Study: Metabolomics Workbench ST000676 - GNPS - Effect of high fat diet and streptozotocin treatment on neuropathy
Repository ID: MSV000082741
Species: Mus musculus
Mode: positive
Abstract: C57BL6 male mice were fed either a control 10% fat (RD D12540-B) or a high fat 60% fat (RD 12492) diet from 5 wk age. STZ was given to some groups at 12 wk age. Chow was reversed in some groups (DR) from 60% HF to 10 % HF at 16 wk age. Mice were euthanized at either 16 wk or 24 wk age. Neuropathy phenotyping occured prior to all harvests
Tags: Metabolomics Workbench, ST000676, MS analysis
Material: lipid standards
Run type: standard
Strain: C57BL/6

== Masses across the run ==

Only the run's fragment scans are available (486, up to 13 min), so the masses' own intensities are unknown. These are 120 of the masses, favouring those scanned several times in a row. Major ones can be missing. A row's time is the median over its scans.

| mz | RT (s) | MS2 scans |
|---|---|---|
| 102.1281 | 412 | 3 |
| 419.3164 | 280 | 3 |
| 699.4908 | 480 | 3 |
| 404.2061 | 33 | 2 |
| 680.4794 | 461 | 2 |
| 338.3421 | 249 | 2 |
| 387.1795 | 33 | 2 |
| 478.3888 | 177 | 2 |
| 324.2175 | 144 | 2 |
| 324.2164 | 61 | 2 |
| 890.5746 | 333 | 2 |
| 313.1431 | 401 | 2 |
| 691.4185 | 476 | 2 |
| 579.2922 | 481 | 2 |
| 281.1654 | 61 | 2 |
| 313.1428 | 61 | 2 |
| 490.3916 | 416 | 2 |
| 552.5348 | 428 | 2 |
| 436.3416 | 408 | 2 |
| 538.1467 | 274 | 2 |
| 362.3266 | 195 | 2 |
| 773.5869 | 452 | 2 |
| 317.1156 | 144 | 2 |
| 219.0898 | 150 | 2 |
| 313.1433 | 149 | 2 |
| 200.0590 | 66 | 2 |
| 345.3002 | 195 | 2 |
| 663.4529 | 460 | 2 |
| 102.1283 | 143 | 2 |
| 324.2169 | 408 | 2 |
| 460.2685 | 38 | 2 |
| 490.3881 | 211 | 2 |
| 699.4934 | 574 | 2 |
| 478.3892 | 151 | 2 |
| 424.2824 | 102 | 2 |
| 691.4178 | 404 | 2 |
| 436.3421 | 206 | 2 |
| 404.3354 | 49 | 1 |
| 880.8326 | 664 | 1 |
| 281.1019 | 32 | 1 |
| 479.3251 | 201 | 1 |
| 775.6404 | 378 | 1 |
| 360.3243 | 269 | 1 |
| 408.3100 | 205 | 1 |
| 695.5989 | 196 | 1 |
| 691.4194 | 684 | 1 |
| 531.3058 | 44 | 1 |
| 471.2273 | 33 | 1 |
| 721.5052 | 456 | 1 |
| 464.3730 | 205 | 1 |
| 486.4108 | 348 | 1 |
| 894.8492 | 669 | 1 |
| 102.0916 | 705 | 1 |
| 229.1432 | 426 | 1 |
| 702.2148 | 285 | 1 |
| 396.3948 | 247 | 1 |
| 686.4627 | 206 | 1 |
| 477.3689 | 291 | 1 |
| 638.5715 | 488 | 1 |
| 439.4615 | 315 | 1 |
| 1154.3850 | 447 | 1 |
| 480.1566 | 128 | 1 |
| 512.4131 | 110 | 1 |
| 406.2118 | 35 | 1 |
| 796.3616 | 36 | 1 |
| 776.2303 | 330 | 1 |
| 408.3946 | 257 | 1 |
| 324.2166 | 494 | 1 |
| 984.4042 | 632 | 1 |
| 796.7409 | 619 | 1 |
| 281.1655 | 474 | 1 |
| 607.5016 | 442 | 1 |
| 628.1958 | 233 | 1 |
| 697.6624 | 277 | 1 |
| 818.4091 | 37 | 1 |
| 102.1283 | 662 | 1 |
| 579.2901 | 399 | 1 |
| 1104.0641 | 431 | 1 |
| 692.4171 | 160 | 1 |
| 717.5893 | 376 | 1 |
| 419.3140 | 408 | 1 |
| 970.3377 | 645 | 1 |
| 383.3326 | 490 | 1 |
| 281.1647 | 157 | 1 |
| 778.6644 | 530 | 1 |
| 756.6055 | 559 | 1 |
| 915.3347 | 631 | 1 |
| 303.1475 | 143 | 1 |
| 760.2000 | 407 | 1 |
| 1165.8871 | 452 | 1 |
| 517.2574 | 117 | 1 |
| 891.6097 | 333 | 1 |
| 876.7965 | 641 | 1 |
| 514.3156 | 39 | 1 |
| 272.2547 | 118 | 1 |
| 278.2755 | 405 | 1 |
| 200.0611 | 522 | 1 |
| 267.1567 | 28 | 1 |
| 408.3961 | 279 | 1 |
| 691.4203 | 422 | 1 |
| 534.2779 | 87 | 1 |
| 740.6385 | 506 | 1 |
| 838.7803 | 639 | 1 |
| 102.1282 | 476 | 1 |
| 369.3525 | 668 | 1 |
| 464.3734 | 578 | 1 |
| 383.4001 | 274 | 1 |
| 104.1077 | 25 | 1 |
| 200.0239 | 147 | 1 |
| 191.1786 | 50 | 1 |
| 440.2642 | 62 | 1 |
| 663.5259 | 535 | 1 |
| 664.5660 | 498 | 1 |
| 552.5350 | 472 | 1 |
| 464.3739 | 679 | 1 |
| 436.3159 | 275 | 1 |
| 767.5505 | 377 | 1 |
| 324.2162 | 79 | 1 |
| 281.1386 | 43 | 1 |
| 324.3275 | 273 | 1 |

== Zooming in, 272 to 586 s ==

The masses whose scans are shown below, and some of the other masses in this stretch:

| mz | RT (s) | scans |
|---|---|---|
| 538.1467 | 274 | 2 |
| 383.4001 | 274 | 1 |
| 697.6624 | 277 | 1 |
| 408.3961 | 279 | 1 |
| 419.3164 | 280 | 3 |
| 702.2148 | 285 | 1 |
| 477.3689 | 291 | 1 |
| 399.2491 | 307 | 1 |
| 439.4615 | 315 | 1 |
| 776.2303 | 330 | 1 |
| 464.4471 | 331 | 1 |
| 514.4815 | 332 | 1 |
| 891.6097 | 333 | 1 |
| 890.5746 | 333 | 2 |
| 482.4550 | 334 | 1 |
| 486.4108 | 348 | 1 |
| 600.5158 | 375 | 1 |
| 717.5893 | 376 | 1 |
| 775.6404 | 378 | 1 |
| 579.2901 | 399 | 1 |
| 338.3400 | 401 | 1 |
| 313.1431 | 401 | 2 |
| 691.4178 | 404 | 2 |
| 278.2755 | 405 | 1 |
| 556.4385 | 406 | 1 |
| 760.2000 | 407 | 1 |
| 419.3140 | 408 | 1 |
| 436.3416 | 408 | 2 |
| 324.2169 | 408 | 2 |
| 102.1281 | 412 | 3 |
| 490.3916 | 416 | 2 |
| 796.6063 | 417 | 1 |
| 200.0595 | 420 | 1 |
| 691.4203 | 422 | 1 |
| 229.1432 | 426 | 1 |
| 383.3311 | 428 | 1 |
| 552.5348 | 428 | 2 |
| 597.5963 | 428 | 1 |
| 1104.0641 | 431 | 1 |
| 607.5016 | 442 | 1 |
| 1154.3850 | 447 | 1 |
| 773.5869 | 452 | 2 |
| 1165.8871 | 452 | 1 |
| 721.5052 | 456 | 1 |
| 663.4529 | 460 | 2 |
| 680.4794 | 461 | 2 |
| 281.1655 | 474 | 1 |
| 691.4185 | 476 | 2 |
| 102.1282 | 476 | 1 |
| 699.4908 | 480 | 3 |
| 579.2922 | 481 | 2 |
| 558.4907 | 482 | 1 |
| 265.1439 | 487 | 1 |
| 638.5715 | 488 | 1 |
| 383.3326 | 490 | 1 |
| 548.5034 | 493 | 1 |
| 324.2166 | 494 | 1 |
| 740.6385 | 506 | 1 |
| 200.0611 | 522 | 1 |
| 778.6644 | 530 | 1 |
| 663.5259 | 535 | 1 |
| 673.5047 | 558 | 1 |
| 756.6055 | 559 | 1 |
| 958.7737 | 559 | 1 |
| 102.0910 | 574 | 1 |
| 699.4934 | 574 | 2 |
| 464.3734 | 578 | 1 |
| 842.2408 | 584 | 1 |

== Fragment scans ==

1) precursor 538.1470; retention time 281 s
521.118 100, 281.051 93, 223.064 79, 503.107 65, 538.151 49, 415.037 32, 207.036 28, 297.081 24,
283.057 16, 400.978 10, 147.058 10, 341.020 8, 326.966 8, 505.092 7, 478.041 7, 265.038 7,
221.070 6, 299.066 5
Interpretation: Reads as siloxane background ion.

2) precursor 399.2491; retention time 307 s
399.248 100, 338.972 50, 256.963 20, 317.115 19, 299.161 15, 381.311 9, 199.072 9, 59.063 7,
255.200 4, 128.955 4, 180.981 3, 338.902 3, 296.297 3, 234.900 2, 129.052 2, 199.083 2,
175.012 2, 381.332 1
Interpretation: Tentative composition C18H40O7P+.

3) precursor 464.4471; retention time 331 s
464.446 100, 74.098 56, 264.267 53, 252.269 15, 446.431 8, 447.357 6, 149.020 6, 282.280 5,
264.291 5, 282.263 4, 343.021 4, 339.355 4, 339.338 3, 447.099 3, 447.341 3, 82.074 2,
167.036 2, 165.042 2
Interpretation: Formula only (level 4): ion C30H58NO2+; adduct uncertain.
Peak assignments: 464.446 = precursor; 446.431 = C30H56NO+ loss of H2O; 282.280 = C18H36NO+; 264.267 = C18H34N+; 252.269 = C17H34N+; 74.098 = C4H12N+

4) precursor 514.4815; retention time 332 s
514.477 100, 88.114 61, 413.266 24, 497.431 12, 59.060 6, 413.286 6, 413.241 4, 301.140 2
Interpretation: Fragments with one fitting formula: 88.114 C5H14N+, 59.060 C2H7N2+.

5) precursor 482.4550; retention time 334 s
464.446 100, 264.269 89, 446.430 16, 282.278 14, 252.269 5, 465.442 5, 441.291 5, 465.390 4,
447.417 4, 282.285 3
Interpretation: The fragments point to ceramide: Cer 18:1;O2/12:0, C30H59NO3, [M+H]+.
Peak assignments: 464.446 = C30H58NO2+ loss of H2O; 447.417 = C30H55O2+ loss of H2O + NH3; 446.430 = C30H56NO+ loss of 2 H2O; 282.278 = C18H36NO+; 264.269 = C18H34N+; 252.269 = C17H34N+

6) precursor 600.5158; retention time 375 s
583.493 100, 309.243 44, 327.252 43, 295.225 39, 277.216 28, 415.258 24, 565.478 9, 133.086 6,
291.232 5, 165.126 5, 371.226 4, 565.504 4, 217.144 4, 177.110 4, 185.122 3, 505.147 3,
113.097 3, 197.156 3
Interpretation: Tentative composition C35H70NO6+.
Peak assignments: 583.493 = C35H67O6+ loss of NH3; 565.478 = C35H65O5+ loss of H2O + NH3; 327.252 = C19H35O4+; 309.243 = C19H33O3+; 295.225 = C18H31O3+; 291.232 = C19H31O2+; 277.216 = C18H29O2+; 165.126 = C11H17O+

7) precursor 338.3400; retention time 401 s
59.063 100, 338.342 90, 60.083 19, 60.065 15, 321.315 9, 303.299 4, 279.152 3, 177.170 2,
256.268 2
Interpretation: Tentative composition C22H44NO+. This spectrum alone may not be enough to confirm it.

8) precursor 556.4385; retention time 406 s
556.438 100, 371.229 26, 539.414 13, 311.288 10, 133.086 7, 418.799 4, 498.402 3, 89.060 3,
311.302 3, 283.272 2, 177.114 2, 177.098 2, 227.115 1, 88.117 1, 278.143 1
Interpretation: Tentatively Octaethylene glycol monododecyl ether, CCCCCCCCCCCCOCCOCCOCCOCCOCCOCCOCCOCCO or a related isomer (C28H58O9, [M+NH4]+). Likely class: Organooxygen compounds.
Peak assignments: 556.438 = precursor; 539.414 = C28H59O9+ loss of NH3; 371.229 = C16H35O9+; 177.114 = C8H17O4+; 133.086 = C6H13O3+; 89.060 = C4H9O2+

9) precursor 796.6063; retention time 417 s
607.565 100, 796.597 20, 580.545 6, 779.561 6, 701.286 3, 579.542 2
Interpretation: Lipid: PG 36:0 (C42H83O10P, [M+NH4]+). Sum composition; the individual chains are not resolved.
Peak assignments: 796.597 = precursor; 607.565 = C39H75O4+; 580.545 = C40H70NO+

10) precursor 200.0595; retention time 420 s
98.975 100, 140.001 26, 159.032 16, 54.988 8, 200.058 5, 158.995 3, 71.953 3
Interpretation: Reads as calcium adduct ion (CaC7H14NO3+).

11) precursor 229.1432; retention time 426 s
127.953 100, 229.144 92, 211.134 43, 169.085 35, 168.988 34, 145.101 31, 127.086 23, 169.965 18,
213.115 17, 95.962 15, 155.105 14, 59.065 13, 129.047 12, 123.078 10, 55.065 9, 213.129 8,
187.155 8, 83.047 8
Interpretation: Tentative composition C12H21O4+. This spectrum alone may not be enough to confirm it.

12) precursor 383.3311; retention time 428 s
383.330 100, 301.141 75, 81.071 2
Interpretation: Tentative composition C27H43O+. This spectrum alone may not be enough to confirm it.

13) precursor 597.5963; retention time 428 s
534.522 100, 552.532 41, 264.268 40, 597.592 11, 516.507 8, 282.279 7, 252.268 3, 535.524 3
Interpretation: Likely the lipid Cer 37:1;O2 (C37H73NO3, [M+NH4]+).
Peak assignments: 597.592 = precursor; 552.532 = C35H70NO3+ loss of C2H7N; 534.522 = C35H68NO2+; 282.279 = C18H36NO+; 264.268 = C18H34N+

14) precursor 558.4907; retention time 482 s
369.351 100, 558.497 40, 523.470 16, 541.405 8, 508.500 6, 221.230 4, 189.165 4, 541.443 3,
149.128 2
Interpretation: Ion formula C36H64NO3+; adduct and structure open. Likely class: Steroids and steroid derivatives.
Peak assignments: 369.351 = C27H45+

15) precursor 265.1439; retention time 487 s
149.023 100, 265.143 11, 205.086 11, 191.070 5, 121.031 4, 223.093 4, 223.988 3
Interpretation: Tentatively CCCCOC(=O)c1ccccc1C(=O)OCCC or a related isomer (C15H20O4, [M+H]+). Likely class: Benzene and substituted derivatives.
Chance of each structure for C15H20O4 [M+H]+: CCCCOC(=O)c1ccccc1C(=O)OCCC: 0.26; not listed: 0.74
Peak assignments: 265.143 = precursor; 205.086 = C12H13O3+ loss of C3H8O; 191.070 = C11H11O3+ loss of C4H10O; 149.023 = C8H5O3+

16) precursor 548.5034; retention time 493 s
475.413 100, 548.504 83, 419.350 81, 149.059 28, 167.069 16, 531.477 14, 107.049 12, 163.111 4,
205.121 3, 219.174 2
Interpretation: Ion formula C35H66NO3+; adduct and structure open. Likely class: Fatty Acyls.
Peak assignments: 548.504 = precursor; 531.477 = C35H63O3+ loss of NH3; 475.413 = C31H55O3+ loss of C4H11N; 419.350 = C27H47O3+; 167.069 = C9H11O3+; 163.111 = C11H15O+; 149.059 = C9H9O2+; 107.049 = C7H7O+

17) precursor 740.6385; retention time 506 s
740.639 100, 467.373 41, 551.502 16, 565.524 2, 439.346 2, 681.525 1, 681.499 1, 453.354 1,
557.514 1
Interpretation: Tentative composition C44H86NO7+.
Peak assignments: 740.639 = precursor; 565.524 = C36H69O4+; 551.502 = C35H67O4+; 467.373 = C28H51O5+

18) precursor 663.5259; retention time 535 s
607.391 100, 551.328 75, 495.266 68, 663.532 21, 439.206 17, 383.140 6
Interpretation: Tentative composition C39H76KO5+. This ion alone may not settle the call.

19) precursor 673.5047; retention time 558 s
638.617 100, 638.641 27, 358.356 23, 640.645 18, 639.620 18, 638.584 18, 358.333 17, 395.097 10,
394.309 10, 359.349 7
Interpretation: Reads as inorganic or metal-containing ion.

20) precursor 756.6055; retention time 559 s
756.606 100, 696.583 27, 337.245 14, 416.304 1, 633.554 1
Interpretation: Mass differences fit C2H4O2 to 696.583. Formula candidates: C43H82NO9+ 0.09.

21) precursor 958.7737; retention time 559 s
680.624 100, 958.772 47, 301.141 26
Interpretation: Tentative composition C56H105NNaO9+. This ion alone may not settle the call.

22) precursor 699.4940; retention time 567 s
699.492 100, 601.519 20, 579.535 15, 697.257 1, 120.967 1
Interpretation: C37H73NaO8P+; most likely C37H73O8P as [M+Na]+. No structure assigned. Likely class: Glycerophospholipids. This scan alone may not settle the call.
Peak assignments: 699.492 = precursor; 601.519 = C37H70NaO4+ loss of H3PO4; 579.535 = C35H72NaO4+

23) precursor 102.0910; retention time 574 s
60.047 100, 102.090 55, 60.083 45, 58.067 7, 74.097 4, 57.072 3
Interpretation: Tentative composition C5H12NO+.

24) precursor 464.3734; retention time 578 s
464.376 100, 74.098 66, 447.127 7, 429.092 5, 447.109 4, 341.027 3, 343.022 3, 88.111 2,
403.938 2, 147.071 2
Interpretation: Tentative composition C28H50NO4+. Likely class: Steroids and steroid derivatives.
Peak assignments: 464.376 = precursor; 74.098 = C4H12N+

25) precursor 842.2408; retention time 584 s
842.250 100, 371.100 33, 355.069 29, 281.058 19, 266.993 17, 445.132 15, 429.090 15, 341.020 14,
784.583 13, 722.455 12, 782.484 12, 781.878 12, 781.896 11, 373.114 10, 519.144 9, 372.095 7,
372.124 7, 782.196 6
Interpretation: Reads as siloxane background ion. This scan alone may not settle the call.

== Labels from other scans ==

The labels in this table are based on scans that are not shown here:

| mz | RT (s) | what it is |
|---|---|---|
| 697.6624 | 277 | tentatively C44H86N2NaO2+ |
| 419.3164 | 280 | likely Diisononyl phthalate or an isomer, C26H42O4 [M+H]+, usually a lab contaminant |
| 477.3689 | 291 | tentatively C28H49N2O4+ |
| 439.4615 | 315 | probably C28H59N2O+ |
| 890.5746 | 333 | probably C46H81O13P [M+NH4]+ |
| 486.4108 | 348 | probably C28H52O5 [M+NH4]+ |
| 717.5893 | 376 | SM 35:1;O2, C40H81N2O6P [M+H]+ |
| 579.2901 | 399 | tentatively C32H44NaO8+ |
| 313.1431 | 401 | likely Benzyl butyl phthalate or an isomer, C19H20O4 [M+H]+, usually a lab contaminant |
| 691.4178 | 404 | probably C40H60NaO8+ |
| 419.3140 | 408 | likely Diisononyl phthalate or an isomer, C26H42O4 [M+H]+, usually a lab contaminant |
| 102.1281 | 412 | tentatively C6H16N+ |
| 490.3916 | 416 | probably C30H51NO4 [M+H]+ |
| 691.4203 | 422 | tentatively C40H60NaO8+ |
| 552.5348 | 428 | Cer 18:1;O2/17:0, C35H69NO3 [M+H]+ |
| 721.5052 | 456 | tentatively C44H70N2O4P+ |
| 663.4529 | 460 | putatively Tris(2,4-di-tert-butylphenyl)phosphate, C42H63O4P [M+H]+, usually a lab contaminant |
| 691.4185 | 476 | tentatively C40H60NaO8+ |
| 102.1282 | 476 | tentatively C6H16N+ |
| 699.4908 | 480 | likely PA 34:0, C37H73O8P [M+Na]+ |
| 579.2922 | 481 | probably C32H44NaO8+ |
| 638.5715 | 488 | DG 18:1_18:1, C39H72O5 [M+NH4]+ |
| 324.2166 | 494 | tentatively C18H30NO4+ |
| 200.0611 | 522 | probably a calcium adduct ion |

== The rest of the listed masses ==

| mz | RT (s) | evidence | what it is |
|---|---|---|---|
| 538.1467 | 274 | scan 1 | probably a siloxane background ion |
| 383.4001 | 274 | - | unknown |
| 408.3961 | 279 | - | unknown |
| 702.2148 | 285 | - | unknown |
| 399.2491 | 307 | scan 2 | tentatively C18H40O7P+ |
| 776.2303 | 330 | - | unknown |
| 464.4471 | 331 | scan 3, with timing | probably [M+H-H2O]+ of the molecule that gives 482.4550 (Cer 18:1;O2/12:0) |
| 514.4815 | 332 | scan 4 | unknown |
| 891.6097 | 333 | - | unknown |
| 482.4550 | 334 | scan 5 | Cer 18:1;O2/12:0, C30H59NO3 [M+H]+ |
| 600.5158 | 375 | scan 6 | tentatively C35H70NO6+ |
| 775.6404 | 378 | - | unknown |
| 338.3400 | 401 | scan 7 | tentatively C22H44NO+ |
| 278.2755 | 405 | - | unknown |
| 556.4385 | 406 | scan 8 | tentatively Octaethylene glycol monododecyl ether or an isomer, C28H58O9 [M+NH4]+, usually a lab contaminant |
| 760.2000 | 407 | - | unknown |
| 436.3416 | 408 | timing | probably [M+NH4]+ of the molecule that gives 419.3140 (likely Diisononyl phthalate or an isomer), usually a lab contaminant |
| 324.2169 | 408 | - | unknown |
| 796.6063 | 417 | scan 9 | PG 36:0 or its isomer BMP, C42H83O10P [M+NH4]+ |
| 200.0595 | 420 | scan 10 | probably a calcium adduct ion |
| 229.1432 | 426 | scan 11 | tentatively C12H21O4+ |
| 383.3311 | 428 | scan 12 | tentatively C27H43O+ |
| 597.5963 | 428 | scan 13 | likely Cer 37:1;O2, C37H73NO3 [M+NH4]+ |
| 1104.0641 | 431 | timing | probably [2M+H]+ of the molecule that gives 552.5348 (Cer 18:1;O2/17:0) |
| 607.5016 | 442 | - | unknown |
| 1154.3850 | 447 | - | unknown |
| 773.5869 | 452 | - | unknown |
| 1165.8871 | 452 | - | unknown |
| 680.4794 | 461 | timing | probably [M+NH4]+ of the molecule that gives 663.4529 (putatively Tris(2,4-di-tert-butylphenyl)phosphate), usually a lab contaminant |
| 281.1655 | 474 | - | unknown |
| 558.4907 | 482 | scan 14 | C36H64NO3+ |
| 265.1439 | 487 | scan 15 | tentatively CCCCOC(=O)c1ccccc1C(=O)OCCC or an isomer, C15H20O4 [M+H]+, usually a lab contaminant |
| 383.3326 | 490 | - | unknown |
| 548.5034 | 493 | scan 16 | C35H66NO3+ |
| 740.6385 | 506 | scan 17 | tentatively C44H86NO7+ |
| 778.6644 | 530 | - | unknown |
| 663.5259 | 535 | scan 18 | tentatively C39H76KO5+ |
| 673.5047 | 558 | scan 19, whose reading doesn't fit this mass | unknown |
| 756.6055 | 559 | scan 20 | unknown |
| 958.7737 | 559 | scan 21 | tentatively C56H105NNaO9+ |
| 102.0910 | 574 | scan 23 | tentatively C5H12NO+ |
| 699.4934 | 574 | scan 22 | probably C37H73O8P [M+Na]+ |
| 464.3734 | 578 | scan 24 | tentatively C28H50NO4+ |
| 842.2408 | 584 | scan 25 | probably a siloxane background ion |

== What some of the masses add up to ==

- At 334 s, 2 masses probably come from one molecule, Cer 18:1;O2/12:0 (C30H59NO3): 482.4550 [M+H]+ and 464.4471 [M+H-H2O]+.
- At 408 s, 2 masses probably come from one molecule, likely Diisononyl phthalate or an isomer (C26H42O4), usually a lab contaminant: 419.3140 [M+H]+ and 436.3416 [M+NH4]+.
- At 428 s, 2 masses probably come from one molecule, Cer 18:1;O2/17:0 (C35H69NO3): 552.5348 [M+H]+ and 1104.0641 [2M+H]+.
- At 460 s, 2 masses probably come from one molecule, putatively Tris(2,4-di-tert-butylphenyl)phosphate (C42H63O4P), usually a lab contaminant: 663.4529 [M+H]+ and 680.4794 [M+NH4]+.